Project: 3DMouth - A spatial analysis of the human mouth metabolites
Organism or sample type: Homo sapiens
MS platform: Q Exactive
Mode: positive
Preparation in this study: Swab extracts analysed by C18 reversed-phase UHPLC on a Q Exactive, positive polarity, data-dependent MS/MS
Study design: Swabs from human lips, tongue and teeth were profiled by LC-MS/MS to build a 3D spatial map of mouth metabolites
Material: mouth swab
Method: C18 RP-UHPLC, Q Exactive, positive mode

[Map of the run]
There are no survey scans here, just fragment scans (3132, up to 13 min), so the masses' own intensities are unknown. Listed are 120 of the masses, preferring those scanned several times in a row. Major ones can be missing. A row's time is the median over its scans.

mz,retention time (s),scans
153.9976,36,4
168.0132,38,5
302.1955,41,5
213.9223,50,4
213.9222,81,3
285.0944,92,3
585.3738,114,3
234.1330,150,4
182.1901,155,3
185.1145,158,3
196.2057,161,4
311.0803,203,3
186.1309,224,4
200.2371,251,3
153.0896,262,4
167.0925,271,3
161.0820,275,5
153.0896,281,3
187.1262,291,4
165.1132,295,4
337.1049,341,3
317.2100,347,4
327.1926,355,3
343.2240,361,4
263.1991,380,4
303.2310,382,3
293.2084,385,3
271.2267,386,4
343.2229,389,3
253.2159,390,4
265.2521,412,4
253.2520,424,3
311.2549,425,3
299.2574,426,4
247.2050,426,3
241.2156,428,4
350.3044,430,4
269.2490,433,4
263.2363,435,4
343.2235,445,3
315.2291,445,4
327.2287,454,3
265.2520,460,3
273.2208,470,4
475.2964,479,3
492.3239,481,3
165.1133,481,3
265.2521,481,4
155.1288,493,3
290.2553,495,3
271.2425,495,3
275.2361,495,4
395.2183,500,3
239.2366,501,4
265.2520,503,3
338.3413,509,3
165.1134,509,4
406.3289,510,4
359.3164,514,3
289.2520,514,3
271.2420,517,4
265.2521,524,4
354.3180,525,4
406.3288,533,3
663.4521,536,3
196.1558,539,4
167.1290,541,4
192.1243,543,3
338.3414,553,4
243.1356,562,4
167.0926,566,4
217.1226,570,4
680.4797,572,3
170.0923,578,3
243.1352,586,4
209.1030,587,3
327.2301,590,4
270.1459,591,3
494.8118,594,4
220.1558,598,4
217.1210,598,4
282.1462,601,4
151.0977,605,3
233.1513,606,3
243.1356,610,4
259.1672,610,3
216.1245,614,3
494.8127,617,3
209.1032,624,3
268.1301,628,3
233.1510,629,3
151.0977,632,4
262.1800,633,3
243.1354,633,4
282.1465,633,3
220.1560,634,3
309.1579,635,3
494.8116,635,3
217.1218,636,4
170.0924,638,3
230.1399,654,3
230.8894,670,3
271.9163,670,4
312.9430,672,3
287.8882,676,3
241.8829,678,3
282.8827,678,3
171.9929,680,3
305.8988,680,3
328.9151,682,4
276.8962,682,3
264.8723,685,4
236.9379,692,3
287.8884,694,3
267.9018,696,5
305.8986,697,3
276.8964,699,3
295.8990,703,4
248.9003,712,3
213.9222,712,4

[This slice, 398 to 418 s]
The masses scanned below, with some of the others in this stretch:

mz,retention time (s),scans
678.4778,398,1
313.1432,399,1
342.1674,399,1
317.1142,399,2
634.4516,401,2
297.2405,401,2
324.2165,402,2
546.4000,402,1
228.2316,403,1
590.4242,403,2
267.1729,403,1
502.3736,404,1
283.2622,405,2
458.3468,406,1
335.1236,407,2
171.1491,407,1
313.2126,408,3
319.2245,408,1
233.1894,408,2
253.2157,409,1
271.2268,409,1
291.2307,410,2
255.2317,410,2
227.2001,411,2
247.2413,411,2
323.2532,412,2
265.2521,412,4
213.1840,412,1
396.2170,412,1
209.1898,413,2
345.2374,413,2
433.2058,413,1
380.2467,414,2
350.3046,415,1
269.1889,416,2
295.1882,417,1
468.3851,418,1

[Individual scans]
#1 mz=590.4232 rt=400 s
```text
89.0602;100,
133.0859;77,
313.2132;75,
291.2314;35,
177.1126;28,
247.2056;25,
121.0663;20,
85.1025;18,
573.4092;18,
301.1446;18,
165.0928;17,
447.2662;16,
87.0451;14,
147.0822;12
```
Tentatively CCCCCCCCCc1ccc(OCCOCCOCCOCCOCCOCCOCCOCCO)cc1 (C31H56O9, [M+NH4]+). Class: Phenol ethers. A better scan would help confirm this.
Assigned peaks:
  301.1446 C18H21O4+
  247.2056 C17H27O+
  121.0663 C8H9O+
  87.0451 C4H7O2+
  85.1025 C6H13+
Structure candidates for C31H56O9 [M+NH4]+, most likely first:
  0.57 CCCCCCCCCc1ccc(OCCOCCOCCOCCOCCOCCOCCOCCO)cc1
  0.43 other

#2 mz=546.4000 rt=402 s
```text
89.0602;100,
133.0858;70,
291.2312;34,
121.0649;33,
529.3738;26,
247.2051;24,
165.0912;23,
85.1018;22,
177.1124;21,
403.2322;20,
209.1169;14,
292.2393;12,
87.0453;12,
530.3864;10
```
Tentatively CCCCCCCCCc1ccc(OCCOCCOCCOCCOCCOCCOCCO)cc1 or a related isomer (C29H52O8, [M+NH4]+). Class: Benzene and substituted derivatives.
Assigned peaks:
  529.3738 C29H53O8+
  165.0912 C10H13O2+
  121.0649 C8H9O+
  87.0453 C4H7O2+
  85.1018 C6H13+
Structure candidates for C29H52O8 [M+NH4]+, most likely first:
  0.22 CCCCCCCCCc1ccc(OCCOCCOCCOCCOCCOCCOCCO)cc1
  0.18 CCCCCCC(C)(C)c1ccc(OCCOCCOCCOCCOCCOCCOCCO)cc1
  0.60 other

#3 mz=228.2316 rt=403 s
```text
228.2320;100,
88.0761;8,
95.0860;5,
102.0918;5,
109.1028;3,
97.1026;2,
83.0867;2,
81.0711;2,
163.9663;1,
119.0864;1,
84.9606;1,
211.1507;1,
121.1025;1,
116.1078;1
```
Ion C14H30NO+, likely [M+H]+ of C14H29NO; structure open.
Assigned peaks:
  228.2320 precursor
  121.1025 C9H13+
  116.1078 C6H14NO+
  102.0918 C5H12NO+
  95.0860 C7H11+
  88.0761 C4H10NO+
  83.0867 C6H11+
  81.0711 C6H9+
Structure candidates for C14H29NO [M+H]+, most likely first:
  0.21 Tetradecanamide, CCCCCCCCCCCCCC(N)=O
  0.79 other

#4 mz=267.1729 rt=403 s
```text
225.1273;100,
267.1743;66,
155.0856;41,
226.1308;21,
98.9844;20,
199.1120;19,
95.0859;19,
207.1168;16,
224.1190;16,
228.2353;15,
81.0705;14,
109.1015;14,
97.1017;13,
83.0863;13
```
Ion formula probably C19H23O+. The call may need more than this one scan.

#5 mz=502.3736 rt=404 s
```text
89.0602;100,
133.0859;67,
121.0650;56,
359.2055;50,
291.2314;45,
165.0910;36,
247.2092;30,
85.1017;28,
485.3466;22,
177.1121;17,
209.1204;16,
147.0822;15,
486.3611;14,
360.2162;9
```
Ion C27H52NO7+, likely [M+NH4]+ of C27H48O7; structure open. Class: Benzene and substituted derivatives.
Assigned peaks:
  209.1204 C15H15N+•
  165.0910 C10H13O2+
  121.0650 C8H9O+
  85.1017 C6H13+
Structure candidates for C27H48O7 [M+NH4]+, most likely first:
  0.21 CCCCCCC(C)(C)c1ccc(OCCOCCOCCOCCOCCOCCO)cc1
  0.14 CCCCCCCCCc1ccc(OCCOCCOCCOCCOCCOCCO)cc1
  0.65 other

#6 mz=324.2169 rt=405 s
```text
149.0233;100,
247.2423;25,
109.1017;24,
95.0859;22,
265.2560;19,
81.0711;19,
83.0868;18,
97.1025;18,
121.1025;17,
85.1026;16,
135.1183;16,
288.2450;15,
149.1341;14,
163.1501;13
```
Ion C18H30NO4+, likely [M+NH4]+ of C18H26O4; structure open. Class: Benzene and substituted derivatives.
Assigned peaks:
  149.1341 C11H17+
  149.0233 C8H5O3+
  135.1183 C10H15+
  121.1025 C9H13+
  109.1017 C8H13+
  97.1025 C7H13+
  95.0859 C7H11+
  85.1026 C6H13+
  83.0868 C6H11+
  81.0711 C6H9+
Structure candidates for C18H26O4 [M+NH4]+, most likely first:
  0.11 1-O-butyl 2-O-hexyl benzene-1,2-dicarboxylate, CCCCCCOC(=O)c1ccccc1C(=O)OCCCC
  0.89 other

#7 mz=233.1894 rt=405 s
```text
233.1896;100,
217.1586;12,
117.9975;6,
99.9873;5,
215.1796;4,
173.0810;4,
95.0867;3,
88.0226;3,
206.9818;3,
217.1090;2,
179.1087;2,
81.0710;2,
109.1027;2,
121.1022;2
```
Losses from the precursor: H2O to 215.1796. Low-mass fragments fit 121.1022 C9H13+, 95.0867 C7H11+, 81.0710 C6H9+.

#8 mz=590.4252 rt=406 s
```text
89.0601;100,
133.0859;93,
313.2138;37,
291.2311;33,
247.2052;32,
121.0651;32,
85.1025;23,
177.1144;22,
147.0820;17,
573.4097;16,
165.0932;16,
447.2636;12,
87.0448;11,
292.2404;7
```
Tentatively CCCCCCCCCc1ccc(OCCOCCOCCOCCOCCOCCOCCOCCO)cc1 (C31H56O9, [M+NH4]+). Class: Phenol ethers. A better scan would help confirm this.
Assigned peaks:
  147.0820 C10H11O+
  121.0651 C8H9O+
  87.0448 C4H7O2+
  85.1025 C6H13+
Structure candidates for C31H56O9 [M+NH4]+, most likely first:
  0.58 CCCCCCCCCc1ccc(OCCOCCOCCOCCOCCOCCOCCOCCO)cc1
  0.42 other

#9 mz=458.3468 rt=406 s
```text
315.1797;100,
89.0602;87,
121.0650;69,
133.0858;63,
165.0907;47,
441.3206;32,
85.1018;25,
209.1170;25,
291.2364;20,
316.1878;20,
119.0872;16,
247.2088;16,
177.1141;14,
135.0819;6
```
Composition C25H48NO6+; not identified further. Another ion of the same compound would help confirm this.

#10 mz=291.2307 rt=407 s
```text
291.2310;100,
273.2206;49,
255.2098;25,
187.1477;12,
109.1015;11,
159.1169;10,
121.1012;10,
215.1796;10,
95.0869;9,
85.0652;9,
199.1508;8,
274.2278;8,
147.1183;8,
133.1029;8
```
Low-mass fragments fit 159.1169 C12H15+, 121.1012 C9H13+, 109.1015 C8H13+, 85.0652 C5H9O+.

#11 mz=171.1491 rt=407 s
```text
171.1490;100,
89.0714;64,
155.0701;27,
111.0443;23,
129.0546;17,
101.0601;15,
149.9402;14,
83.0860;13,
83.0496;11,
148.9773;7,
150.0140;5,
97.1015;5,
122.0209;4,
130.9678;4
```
Ion C9H19N2O+, likely [M+H]+ of C9H18N2O; structure open.

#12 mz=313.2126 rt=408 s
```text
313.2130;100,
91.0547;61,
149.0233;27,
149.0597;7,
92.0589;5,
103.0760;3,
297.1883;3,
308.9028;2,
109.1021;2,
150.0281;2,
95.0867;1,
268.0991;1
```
Low-mass fragments fit 103.0760 C5H11O2+, 91.0547 C7H7+.

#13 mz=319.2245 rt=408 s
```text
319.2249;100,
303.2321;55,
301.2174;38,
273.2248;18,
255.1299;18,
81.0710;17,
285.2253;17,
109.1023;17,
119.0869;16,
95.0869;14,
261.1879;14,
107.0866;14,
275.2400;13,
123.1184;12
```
Low-mass fragments fit 109.1023 C8H13+, 107.0866 C8H11+, 81.0710 C6H9+.

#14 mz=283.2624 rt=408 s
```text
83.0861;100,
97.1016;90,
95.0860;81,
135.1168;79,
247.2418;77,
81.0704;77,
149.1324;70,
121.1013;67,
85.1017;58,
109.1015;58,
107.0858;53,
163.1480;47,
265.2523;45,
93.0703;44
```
Composition C18H35O2+; not identified further.
Assigned peaks:
  149.1324 C11H17+
  135.1168 C10H15+
  121.1013 C9H13+
  109.1015 C8H13+
  107.0858 C8H11+
  97.1016 C7H13+
  95.0860 C7H11+
  93.0703 C7H9+
  85.1017 C6H13+
  83.0861 C6H11+
  81.0704 C6H9+

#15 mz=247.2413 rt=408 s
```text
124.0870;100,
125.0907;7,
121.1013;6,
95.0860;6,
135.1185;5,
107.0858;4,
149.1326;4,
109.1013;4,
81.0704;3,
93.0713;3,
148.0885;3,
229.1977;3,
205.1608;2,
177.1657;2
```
Composition C18H31+; not identified further. A better scan would help confirm this. Some main peaks are unassigned, so the spectrum may be mixed.

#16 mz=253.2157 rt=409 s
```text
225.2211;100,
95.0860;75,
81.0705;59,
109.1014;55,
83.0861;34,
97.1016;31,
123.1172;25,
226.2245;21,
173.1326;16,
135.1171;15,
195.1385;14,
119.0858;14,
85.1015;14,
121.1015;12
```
Composition C16H29O2+; not identified further. Class: Fatty Acyls.
Assigned peaks:
  195.1385 C12H19O2+
  173.1326 C13H17+
  135.1171 C10H15+
  123.1172 C9H15+
  121.1015 C9H13+
  119.0858 C9H11+
  109.1014 C8H13+
  97.1016 C7H13+
  95.0860 C7H11+
  85.1015 C6H13+
  83.0861 C6H11+
  81.0705 C6H9+

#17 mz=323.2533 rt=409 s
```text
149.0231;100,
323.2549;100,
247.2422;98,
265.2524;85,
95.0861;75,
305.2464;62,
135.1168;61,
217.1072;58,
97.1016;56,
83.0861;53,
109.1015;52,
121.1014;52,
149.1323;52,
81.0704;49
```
Low-mass fragments fit 135.1168 C10H15+, 121.1014 C9H13+, 109.1015 C8H13+, 97.1016 C7H13+, 95.0861 C7H11+, 83.0861 C6H11+, 81.0704 C6H9+.

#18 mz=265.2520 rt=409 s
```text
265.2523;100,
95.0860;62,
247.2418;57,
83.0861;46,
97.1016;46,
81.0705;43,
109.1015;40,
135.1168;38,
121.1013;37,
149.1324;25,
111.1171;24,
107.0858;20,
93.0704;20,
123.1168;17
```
Composition C18H33O+; not identified further.
Assigned peaks:
  265.2523 precursor
  149.1324 C11H17+
  135.1168 C10H15+
  123.1168 C9H15+
  121.1013 C9H13+
  111.1171 C8H15+
  109.1015 C8H13+
  107.0858 C8H11+
  97.1016 C7H13+
  95.0860 C7H11+
  93.0704 C7H9+
  83.0861 C6H11+
  81.0705 C6H9+

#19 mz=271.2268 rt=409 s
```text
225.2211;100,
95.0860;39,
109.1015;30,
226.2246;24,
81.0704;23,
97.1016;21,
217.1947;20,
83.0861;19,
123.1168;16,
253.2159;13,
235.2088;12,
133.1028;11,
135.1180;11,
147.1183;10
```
Ion C16H31O3+, likely [M+H]+ of C16H30O3; structure open. Class: Fatty Acyls.
Assigned peaks:
  147.1183 C11H15+
  135.1180 C10H15+
  133.1028 C10H13+
  123.1168 C9H15+
  109.1015 C8H13+
  97.1016 C7H13+
  95.0860 C7H11+
  83.0861 C6H11+
  81.0704 C6H9+
Structure candidates for C16H30O3 [M+H]+, most likely first:
  0.38 5-Oxohexadecanoic acid, CCCCCCCCCCCC(=O)CCCC(=O)O
  0.62 other

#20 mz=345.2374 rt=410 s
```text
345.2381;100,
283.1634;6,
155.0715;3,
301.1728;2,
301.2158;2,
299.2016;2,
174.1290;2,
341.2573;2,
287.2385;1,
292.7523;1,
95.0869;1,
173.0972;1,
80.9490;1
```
Low-mass fragments fit 174.1290 C12H16N+.

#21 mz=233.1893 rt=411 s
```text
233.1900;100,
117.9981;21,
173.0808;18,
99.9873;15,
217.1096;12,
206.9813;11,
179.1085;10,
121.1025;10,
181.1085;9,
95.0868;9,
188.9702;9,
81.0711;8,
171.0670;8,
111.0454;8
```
Ion formula probably C16H25O+. A better scan would help confirm this.

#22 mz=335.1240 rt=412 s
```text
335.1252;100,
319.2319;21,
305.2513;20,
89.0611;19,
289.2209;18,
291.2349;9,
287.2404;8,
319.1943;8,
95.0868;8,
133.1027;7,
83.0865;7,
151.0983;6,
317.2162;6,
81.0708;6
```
Ion formula probably C16H19N2O6+. The call may need more than this one scan.

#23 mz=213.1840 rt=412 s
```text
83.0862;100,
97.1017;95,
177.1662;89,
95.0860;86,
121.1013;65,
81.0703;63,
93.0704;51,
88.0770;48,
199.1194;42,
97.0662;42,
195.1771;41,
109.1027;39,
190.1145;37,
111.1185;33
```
Low-mass fragments fit 97.1017 C7H13+, 95.0860 C7H11+, 83.0862 C6H11+, 81.0703 C6H9+.

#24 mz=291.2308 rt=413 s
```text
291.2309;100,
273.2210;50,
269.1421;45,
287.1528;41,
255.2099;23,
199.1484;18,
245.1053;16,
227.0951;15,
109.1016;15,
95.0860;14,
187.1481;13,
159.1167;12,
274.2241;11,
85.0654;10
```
Losses from the precursor: H2O to 273.2210. Low-mass fragments fit 159.1167 C12H15+, 109.1016 C8H13+, 95.0860 C7H11+, 85.0654 C5H9O+.

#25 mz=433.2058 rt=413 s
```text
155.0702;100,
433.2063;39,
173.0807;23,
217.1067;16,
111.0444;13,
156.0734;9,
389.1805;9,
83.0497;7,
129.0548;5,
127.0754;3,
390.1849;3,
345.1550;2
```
Tentatively Lactone G (AA-DEG), O=C1CCCCC(=O)OCCOCCO1 (C10H16O5, [2M+H]+). Another ion of the same compound would help confirm this.
Assigned peaks:
  433.2063 precursor
  389.1805 C18H29O9+
  173.0807 C8H13O4+
  155.0702 C8H11O3+
  129.0548 C6H9O3+
  111.0444 C6H7O2+
  83.0497 C5H7O+

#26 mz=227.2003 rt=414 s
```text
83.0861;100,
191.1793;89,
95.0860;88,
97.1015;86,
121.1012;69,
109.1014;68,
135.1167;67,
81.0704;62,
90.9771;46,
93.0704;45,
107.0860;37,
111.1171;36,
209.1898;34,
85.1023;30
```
Ion C14H27O2+, likely [M+H]+ of C14H26O2; structure open.
Assigned peaks:
  191.1793 C14H23+
  121.1012 C9H13+
  111.1171 C8H15+
  109.1014 C8H13+
  107.0860 C8H11+
  97.1015 C7H13+
  95.0860 C7H11+
  93.0704 C7H9+
  85.1023 C6H13+
  83.0861 C6H11+
  81.0704 C6H9+
Structure candidates, most likely first:
  0.23 delta-Tetradecalactone, CCCCCCCCCC1CCCC(=O)O1 as [M+H]+
  0.07 gamma-Tetradecalactone, CCCCCCCCCCC1CCC(=O)O1 as [M+H]+
  0.06 hydroxytetradecanoate, CCCCCCCCCCCC(O)CC(=O)O as [M+H-H2O]+
  0.64 other

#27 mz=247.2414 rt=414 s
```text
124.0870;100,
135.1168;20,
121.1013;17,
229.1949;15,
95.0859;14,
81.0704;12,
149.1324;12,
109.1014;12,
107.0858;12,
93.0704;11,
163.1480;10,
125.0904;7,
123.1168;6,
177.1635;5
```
Composition C18H31+; not identified further.
Assigned peaks:
  163.1480 C12H19+
  149.1324 C11H17+
  135.1168 C10H15+
  123.1168 C9H15+
  121.1013 C9H13+
  109.1014 C8H13+
  107.0858 C8H11+
  95.0859 C7H11+
  93.0704 C7H9+
  81.0704 C6H9+
Structure candidates, most likely first:
  0.16 octadeca-7,9,12-trien-6-ol, CCCCCC=CCC=CC=CC(O)CCCCC as [M+H-H2O]+
  0.08 octadeca-9,12,15-trien-8-ol, CCC=CCC=CCC=CC(O)CCCCCCC as [M+H-H2O]+
  0.06 octadeca-3,6,9,12-tetraene, CCC=CCC=CCC=CCC=CCCCCC as [M+H]+
  0.70 other

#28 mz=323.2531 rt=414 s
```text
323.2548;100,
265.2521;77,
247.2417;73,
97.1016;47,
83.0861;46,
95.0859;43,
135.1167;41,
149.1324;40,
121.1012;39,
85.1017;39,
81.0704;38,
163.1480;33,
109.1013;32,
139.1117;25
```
Low-mass fragments fit 149.1324 C11H17+, 135.1167 C10H15+, 121.1012 C9H13+, 109.1013 C8H13+, 97.1016 C7H13+, 95.0859 C7H11+, 85.1017 C6H13+, 83.0861 C6H11+, 81.0704 C6H9+.

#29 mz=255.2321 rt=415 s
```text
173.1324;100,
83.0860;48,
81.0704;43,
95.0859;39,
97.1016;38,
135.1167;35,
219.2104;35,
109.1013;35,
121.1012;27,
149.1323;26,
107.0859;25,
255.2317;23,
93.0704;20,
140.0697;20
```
Composition C16H31O2+; not identified further. Class: Fatty Acyls.
Assigned peaks:
  255.2317 precursor
  135.1167 C10H15+
  121.1012 C9H13+
  109.1013 C8H13+
  107.0859 C8H11+
  97.1016 C7H13+
  95.0859 C7H11+
  93.0704 C7H9+
  83.0860 C6H11+
  81.0704 C6H9+

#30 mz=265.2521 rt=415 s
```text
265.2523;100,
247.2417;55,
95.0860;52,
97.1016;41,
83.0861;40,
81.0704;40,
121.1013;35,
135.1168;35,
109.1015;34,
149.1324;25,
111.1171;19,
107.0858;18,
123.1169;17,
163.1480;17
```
Composition C18H33O+; not identified further.
Assigned peaks:
  265.2523 precursor
  163.1480 C12H19+
  149.1324 C11H17+
  135.1168 C10H15+
  123.1169 C9H15+
  121.1013 C9H13+
  111.1171 C8H15+
  109.1015 C8H13+
  107.0858 C8H11+
  97.1016 C7H13+
  95.0860 C7H11+
  83.0861 C6H11+
  81.0704 C6H9+

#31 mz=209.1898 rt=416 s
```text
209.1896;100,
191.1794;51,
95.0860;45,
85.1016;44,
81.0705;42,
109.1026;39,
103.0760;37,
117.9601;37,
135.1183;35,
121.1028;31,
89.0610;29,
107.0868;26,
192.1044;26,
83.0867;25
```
Appears at about the same time as scan 26, and together they fit one molecule, C14H26O2, as [M+H]+ there and [M+H-H2O]+ here. So this ion is probably C14H25O+.
Assigned peaks:
  209.1896 precursor
  191.1794 C14H23+
  135.1183 C10H15+
  109.1026 C8H13+
  107.0868 C8H11+
  95.0860 C7H11+
  85.1016 C6H13+
  83.0867 C6H11+
  81.0705 C6H9+

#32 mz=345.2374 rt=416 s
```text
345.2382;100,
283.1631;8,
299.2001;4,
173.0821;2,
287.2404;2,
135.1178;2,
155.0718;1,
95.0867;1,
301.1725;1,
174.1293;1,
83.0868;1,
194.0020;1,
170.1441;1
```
Low-mass fragments fit 174.1293 C12H16N+, 135.1178 C10H15+, 95.0867 C7H11+.

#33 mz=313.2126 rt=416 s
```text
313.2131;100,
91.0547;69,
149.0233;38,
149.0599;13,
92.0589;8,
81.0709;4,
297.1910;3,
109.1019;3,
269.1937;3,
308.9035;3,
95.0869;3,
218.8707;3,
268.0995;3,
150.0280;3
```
Low-mass fragments fit 91.0547 C7H7+, 81.0709 C6H9+.

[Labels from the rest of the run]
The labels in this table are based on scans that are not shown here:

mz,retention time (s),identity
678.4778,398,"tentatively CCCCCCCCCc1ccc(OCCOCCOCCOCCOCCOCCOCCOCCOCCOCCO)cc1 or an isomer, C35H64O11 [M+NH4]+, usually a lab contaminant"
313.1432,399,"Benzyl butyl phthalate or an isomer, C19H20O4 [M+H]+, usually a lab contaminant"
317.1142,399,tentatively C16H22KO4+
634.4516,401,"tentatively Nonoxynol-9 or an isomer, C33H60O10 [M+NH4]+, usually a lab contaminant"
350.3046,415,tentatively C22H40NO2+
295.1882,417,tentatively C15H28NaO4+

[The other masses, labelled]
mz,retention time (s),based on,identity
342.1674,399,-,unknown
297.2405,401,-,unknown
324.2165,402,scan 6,probably C18H26O4 [M+NH4]+
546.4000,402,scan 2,"tentatively CCCCCCCCCc1ccc(OCCOCCOCCOCCOCCOCCOCCO)cc1 or an isomer, C29H52O8 [M+NH4]+, usually a lab contaminant"
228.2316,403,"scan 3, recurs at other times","probably C14H29NO [M+H]+ (perhaps background, or a peak's tail)"
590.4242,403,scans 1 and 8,"tentatively CCCCCCCCCc1ccc(OCCOCCOCCOCCOCCOCCOCCOCCO)cc1, C31H56O9 [M+NH4]+, usually a lab contaminant"
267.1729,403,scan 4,tentatively C19H23O+
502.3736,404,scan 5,"probably C27H48O7 [M+NH4]+, in a PEG-type series, so probably a contaminant"
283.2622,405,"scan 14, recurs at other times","C18H35O2+ (perhaps background, or a peak's tail)"
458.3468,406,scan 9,"probably C25H48NO6+, in a PEG-type series, so probably a contaminant"
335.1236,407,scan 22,tentatively C16H19N2O6+
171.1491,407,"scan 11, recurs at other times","probably C9H18N2O [M+H]+ (perhaps background, or a peak's tail)"
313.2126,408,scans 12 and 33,unknown
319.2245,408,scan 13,unknown
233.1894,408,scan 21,tentatively C16H25O+
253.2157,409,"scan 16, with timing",probably [M+H-H2O]+ of the molecule that gives 271.2268 (C16H30O3)
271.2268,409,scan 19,probably C16H30O3 [M+H]+
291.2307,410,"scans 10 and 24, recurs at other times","unknown (perhaps background, or a peak's tail)"
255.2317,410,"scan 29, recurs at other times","C16H31O2+ (perhaps background, or a peak's tail)"
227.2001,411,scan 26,probably C14H26O2 [M+H]+
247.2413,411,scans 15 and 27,probably C18H31+ (the spectrum may be mixed)
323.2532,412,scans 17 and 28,unknown
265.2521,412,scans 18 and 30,C18H33O+
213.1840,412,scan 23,unknown
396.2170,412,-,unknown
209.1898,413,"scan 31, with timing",probably [M+H-H2O]+ of the molecule that gives 227.2001 (C14H26O2)
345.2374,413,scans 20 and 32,unknown
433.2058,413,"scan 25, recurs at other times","tentatively Lactone G (AA-DEG), C10H16O5 [2M+H]+, usually a lab contaminant (perhaps background, or a peak's tail)"
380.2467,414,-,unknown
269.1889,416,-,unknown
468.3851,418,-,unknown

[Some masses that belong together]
- At 409 s, 2 masses probably come from one molecule, C16H30O3: 271.2268 [M+H]+ and 253.2157 [M+H-H2O]+.
- At 411 s, 2 masses probably come from one molecule, C14H26O2: 227.2001 [M+H]+ and 209.1898 [M+H-H2O]+.